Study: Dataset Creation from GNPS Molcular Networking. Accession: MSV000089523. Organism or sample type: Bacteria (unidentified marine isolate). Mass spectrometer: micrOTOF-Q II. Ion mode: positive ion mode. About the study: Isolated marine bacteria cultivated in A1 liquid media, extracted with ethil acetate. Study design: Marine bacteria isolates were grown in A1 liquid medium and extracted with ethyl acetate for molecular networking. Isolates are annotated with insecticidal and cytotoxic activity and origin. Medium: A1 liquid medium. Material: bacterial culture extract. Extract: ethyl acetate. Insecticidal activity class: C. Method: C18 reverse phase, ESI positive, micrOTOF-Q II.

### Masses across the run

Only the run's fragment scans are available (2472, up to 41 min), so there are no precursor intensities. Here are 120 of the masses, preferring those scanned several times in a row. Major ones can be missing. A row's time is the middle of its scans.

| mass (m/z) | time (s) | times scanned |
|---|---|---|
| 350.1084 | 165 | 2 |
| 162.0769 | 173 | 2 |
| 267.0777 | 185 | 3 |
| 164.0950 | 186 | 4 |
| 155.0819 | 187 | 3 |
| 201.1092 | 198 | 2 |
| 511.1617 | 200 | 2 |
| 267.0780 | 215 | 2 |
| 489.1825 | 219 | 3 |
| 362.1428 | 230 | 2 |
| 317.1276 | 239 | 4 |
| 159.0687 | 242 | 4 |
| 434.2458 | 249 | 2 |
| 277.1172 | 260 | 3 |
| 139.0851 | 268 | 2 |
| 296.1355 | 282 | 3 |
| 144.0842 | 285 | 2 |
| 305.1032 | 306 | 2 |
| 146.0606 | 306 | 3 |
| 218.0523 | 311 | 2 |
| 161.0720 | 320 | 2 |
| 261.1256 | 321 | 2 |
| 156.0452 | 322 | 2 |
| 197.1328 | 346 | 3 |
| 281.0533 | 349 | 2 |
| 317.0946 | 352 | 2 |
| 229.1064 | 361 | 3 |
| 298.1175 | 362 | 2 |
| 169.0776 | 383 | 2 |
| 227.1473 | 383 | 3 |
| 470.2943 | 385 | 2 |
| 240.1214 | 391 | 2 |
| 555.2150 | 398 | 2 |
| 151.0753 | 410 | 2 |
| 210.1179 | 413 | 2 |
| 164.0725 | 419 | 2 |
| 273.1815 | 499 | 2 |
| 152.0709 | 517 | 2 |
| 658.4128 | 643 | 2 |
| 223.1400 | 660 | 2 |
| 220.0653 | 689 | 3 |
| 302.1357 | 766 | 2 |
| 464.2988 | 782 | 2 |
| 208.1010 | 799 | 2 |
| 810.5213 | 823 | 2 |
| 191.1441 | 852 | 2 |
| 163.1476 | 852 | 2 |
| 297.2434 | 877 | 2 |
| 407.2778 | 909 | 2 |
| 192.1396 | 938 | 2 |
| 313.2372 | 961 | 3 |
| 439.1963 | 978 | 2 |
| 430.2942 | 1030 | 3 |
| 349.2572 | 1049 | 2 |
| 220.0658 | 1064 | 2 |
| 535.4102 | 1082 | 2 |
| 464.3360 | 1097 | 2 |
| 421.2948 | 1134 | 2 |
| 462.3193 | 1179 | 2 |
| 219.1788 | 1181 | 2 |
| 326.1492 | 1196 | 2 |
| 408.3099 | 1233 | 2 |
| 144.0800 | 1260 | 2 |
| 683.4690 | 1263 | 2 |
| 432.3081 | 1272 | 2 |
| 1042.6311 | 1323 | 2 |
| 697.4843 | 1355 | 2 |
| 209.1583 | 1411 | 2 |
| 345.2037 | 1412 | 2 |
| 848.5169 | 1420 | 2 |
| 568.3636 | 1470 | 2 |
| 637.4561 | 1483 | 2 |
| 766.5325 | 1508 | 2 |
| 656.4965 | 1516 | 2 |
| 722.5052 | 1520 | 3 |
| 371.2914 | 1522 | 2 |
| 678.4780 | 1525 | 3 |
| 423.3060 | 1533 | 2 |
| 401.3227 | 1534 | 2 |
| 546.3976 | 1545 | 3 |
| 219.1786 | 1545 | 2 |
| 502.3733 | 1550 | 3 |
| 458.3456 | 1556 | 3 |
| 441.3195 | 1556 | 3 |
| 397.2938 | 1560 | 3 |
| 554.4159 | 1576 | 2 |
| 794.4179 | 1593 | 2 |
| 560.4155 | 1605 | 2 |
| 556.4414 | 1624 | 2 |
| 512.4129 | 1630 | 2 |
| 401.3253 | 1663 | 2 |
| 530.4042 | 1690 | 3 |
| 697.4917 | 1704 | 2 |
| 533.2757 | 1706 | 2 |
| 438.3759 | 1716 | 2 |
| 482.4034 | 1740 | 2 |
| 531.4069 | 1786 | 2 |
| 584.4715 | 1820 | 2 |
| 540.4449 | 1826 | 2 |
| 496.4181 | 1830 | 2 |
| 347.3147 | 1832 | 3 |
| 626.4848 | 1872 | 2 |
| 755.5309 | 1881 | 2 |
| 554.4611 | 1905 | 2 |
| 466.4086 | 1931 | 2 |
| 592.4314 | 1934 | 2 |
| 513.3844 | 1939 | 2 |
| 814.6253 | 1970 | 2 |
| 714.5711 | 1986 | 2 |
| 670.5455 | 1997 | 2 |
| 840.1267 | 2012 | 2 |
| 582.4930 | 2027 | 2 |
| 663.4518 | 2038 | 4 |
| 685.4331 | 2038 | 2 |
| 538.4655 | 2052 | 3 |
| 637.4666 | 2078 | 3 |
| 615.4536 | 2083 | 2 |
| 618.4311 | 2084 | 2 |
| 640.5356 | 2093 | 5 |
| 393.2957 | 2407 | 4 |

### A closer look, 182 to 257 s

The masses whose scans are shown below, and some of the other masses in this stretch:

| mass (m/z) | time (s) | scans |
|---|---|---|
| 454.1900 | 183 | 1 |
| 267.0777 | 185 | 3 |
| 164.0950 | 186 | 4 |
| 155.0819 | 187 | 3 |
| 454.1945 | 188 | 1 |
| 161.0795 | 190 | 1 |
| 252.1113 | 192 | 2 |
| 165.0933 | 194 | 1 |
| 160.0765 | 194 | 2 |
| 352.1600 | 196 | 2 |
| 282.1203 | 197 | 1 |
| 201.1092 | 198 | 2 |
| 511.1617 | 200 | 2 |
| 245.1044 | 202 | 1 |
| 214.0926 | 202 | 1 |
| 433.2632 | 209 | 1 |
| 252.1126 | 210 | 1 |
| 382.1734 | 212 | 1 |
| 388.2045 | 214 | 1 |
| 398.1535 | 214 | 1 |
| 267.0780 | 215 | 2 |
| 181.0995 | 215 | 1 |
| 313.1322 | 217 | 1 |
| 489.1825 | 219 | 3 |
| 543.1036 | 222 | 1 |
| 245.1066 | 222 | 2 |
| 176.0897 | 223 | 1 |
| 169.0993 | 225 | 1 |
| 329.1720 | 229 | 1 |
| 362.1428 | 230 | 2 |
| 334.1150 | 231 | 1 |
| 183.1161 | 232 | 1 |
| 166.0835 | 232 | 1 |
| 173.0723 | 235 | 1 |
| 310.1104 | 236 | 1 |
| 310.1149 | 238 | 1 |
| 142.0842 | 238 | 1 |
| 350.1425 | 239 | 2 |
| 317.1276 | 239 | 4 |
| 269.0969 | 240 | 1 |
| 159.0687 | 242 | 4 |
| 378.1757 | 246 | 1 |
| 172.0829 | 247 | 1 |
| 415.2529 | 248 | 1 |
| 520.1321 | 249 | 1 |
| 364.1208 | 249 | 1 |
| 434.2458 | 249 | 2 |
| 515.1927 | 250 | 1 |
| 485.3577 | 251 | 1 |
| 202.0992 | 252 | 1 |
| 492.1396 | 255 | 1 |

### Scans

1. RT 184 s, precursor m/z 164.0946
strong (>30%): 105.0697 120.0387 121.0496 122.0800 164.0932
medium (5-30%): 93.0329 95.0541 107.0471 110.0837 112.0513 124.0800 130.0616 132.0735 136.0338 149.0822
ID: Best ion formula, uncertain: C7H10N5+. A better scan would help confirm this. Some main peaks are unassigned, so the spectrum may be mixed.

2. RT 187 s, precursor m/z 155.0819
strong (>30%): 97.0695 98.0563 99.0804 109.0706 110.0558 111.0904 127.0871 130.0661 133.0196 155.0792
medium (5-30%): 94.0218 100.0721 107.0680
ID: Precursor loses CO to 127.0871.

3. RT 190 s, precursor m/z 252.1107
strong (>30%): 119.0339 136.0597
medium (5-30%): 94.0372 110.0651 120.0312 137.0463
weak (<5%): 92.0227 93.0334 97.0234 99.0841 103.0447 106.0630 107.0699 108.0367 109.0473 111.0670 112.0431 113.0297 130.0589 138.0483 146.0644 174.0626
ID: C10H13N5O3, [M+H]+: Deoxyadenosine or an isomer (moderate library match). Nc1ncnc2c1ncn2C1CC(O)C(CO)O1 The isomer cordycepin (Nc1ncnc2c1ncn2C1OC(CO)CC1O) fits about as well.
Peaks: 92.0227 C4H2N3+ | 119.0339 C5H3N4+ | 136.0597 C5H6N5+

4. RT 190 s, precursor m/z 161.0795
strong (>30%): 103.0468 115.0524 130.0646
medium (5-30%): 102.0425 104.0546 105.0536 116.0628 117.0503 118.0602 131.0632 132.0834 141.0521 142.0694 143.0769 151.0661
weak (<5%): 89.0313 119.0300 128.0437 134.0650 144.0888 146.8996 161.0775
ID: Best ion formula, uncertain: C10H10NO+. The selected precursor is its M+1 isotope peak.

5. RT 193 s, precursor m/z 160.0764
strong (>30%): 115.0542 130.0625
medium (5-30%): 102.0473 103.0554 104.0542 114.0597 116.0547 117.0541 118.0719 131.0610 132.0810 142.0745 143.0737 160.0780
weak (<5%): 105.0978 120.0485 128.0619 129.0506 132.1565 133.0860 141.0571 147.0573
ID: Likely formula C10H9NO ([M+H]+, ion C10H10NO+).

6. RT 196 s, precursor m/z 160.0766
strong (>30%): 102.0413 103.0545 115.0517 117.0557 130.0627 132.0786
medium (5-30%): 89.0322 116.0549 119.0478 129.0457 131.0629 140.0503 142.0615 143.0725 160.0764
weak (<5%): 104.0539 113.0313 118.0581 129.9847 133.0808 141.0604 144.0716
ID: Likely formula C10H9NO ([M+H]+, ion C10H10NO+).
Peaks: 103.0545 C8H7+ (loss of C2H3NO) | 119.0478 C8H7O+ (loss of C2H3N) | 130.0627 C9H8N+ (loss of CH2O) | 132.0786 C9H10N+ (loss of CO) | 160.0764 precursor

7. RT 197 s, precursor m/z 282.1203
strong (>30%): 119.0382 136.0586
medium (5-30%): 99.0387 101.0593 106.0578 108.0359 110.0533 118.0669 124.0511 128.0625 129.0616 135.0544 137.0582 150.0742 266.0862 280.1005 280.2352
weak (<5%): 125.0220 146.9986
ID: Likely formula C11H15N5O4 ([M+H]+, ion C11H16N5O4+).
Peaks: 101.0593 C5H9O2+ | 135.0544 C7H7N2O+ | 137.0582 C8H9O2+ | 266.0862 C10H12N5O4+ (loss of CH4)
Chance of each structure for C11H15N5O4 [M+H]+: 2-(6-aminopurin-9-yl)-6-methyloxane-3,4,5-triol, CC1OC(n2cnc3c(N)ncnc32)C(O)C(O)C1O: 0.13 | 3'-O-Methyladenosine, COC1C(CO)OC(n2cnc3c(N)ncnc32)C1O: 0.05 | CC1(CO)OC(n2cnc3c(N)ncnc32)C(O)C1O: 0.04 | CC1(O)C(CO)OC(n2cnc3c(N)ncnc32)C1O: 0.04 | not listed: 0.74

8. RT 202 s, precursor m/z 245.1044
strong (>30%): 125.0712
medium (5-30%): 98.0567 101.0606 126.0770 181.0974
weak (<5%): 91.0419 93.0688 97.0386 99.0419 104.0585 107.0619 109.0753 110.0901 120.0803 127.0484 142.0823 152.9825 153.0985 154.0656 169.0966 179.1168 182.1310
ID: Candidate ion formulas, none certain: C11H18ClN2O2+, score 0.12.

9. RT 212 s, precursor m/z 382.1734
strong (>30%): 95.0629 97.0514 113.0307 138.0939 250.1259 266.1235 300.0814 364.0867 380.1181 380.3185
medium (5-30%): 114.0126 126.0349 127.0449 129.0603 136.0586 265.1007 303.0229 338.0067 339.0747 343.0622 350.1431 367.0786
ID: Precursor loses CH4O to 350.1431.

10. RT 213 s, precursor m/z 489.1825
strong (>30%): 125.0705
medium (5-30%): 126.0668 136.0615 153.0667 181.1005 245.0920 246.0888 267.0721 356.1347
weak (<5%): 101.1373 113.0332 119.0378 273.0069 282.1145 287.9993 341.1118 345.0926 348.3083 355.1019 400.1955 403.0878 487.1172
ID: Best ion formula, uncertain: C20H33N4O6S2+. A better scan would help confirm this.
Peaks: 113.0332 C4H5N2O2+ | 125.0705 C6H9N2O+ | 136.0615 C4H10NO4+ | 153.0667 C7H9N2O2+ | 356.1347 C17H26NO3S2+

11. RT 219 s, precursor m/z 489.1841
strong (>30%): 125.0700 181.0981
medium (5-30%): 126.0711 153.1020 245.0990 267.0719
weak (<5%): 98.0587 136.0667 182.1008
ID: Best ion formula, uncertain: C20H33N4O6S2+.
Peaks: 125.0700 C6H9N2O+ | 153.1020 C8H13N2O+

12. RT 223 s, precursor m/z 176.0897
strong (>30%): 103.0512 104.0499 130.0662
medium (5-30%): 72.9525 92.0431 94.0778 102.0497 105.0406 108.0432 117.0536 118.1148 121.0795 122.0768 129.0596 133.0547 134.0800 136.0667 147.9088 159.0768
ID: Small ions: 134.0800 C5H12NO3+, 117.0536 C5H9O3+.

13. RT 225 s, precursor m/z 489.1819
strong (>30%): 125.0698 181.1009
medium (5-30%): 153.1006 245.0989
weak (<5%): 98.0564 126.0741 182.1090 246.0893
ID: Best ion formula, uncertain: C20H33N4O6S2+.
Peaks: 125.0698 C6H9N2O+ | 153.1006 C8H13N2O+

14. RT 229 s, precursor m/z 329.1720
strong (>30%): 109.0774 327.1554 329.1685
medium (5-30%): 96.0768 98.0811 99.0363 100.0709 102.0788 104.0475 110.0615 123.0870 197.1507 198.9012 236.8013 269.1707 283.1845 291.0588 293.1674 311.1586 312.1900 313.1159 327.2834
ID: Precursor loses H2O to 311.1586.

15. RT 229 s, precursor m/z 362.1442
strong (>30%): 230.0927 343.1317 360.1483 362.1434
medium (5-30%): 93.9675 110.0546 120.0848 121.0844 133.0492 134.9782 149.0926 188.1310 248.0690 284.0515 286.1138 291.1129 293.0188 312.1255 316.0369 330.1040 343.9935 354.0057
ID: Small ions: 121.0844 C5H13O3+.

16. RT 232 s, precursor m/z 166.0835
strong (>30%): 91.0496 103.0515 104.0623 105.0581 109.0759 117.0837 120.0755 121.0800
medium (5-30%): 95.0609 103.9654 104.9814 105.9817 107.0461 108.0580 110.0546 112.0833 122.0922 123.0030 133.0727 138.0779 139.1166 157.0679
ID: Best ion formula, uncertain: C7H13NNaO2+. This ion alone may not settle the call.

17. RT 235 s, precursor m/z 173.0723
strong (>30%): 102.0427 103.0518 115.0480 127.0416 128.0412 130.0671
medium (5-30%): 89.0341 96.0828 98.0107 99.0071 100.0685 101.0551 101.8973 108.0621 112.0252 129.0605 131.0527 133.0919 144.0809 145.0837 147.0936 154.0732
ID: Best ion formula, uncertain: C10H9N2O+. A better scan would help confirm this. Some main peaks are unassigned, so the spectrum may be mixed.

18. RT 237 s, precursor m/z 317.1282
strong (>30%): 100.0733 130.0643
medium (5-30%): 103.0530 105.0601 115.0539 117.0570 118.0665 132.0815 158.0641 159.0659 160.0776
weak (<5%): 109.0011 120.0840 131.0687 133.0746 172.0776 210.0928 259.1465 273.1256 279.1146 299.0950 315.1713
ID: Best ion formula, uncertain: C20H17N2O2+.
Peaks: 103.0530 C8H7+ | 115.0539 C9H7+ | 130.0643 C9H8N+ | 132.0815 C9H10N+

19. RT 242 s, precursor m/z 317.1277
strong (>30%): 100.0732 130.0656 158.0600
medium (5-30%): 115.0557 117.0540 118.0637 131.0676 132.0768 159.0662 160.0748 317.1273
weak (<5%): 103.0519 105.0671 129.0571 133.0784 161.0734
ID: Best ion formula, uncertain: C20H17N2O2+.
Peaks: 118.0637 C8H8N+ | 130.0656 C9H8N+ | 158.0600 C10H8NO+ | 160.0748 C10H10NO+ | 317.1273 precursor

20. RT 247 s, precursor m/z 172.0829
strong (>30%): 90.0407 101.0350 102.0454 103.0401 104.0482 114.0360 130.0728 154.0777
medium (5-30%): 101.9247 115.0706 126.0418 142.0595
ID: Precursor loses C2H2O to 130.0728, C2H6O to 126.0418.

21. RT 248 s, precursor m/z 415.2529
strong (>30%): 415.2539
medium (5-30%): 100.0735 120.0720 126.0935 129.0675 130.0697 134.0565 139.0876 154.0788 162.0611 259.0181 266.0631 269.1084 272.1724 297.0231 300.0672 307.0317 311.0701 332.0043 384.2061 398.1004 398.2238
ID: Precursor loses NH3 to 398.2238, CH5N to 384.2061. Small ions: 139.0876 C7H11N2O+.

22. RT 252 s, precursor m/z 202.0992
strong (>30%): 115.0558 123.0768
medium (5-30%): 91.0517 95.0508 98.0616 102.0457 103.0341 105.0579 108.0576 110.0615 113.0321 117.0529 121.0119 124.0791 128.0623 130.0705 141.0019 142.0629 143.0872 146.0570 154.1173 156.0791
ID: Unknown.

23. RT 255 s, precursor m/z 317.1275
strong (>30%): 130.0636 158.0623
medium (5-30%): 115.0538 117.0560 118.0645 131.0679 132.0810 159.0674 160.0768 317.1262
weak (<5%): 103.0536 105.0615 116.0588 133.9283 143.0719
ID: Best ion formula, uncertain: C20H17N2O2+.
Peaks: 115.0538 C9H7+ | 118.0645 C8H8N+ | 130.0636 C9H8N+ | 132.0810 C9H10N+ | 317.1262 precursor

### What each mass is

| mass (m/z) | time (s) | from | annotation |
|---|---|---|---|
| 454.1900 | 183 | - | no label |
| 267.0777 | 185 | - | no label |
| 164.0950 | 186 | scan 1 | tentatively C7H10N5+ (the spectrum may be mixed) |
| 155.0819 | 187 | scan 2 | no label |
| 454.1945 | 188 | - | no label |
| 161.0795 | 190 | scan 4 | perhaps an isotope peak of C10H10NO+ |
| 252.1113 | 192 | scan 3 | tentatively Deoxyadenosine or an isomer, C10H13N5O3 [M+H]+ |
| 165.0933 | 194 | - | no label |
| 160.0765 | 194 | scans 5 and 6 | probably C10H9NO [M+H]+ |
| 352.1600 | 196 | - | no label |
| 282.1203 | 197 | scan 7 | probably C11H15N5O4 [M+H]+ |
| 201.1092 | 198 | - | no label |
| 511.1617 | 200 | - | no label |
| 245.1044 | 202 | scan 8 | no label |
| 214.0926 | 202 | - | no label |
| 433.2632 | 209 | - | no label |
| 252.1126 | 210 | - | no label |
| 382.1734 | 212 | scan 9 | no label |
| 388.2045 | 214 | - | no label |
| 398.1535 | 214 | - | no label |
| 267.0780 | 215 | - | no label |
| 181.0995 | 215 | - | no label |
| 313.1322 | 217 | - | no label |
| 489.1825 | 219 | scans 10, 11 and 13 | tentatively C20H33N4O6S2+ |
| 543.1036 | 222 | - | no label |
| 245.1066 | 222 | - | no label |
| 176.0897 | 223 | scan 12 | no label |
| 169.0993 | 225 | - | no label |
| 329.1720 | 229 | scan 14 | no label |
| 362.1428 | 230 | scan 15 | no label |
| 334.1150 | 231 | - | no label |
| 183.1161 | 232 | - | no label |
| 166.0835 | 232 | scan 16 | tentatively C7H13NNaO2+ |
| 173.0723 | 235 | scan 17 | tentatively C10H9N2O+ (the spectrum may be mixed) |
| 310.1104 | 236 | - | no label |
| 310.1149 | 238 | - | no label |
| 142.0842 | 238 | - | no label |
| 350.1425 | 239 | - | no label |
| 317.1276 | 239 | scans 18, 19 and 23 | tentatively C20H17N2O2+ |
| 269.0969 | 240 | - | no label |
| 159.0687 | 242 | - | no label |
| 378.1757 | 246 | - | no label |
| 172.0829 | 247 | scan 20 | no label |
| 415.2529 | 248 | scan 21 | no label |
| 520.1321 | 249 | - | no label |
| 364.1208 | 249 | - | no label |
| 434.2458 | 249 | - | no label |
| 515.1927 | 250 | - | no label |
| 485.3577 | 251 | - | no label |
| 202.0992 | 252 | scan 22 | no label |
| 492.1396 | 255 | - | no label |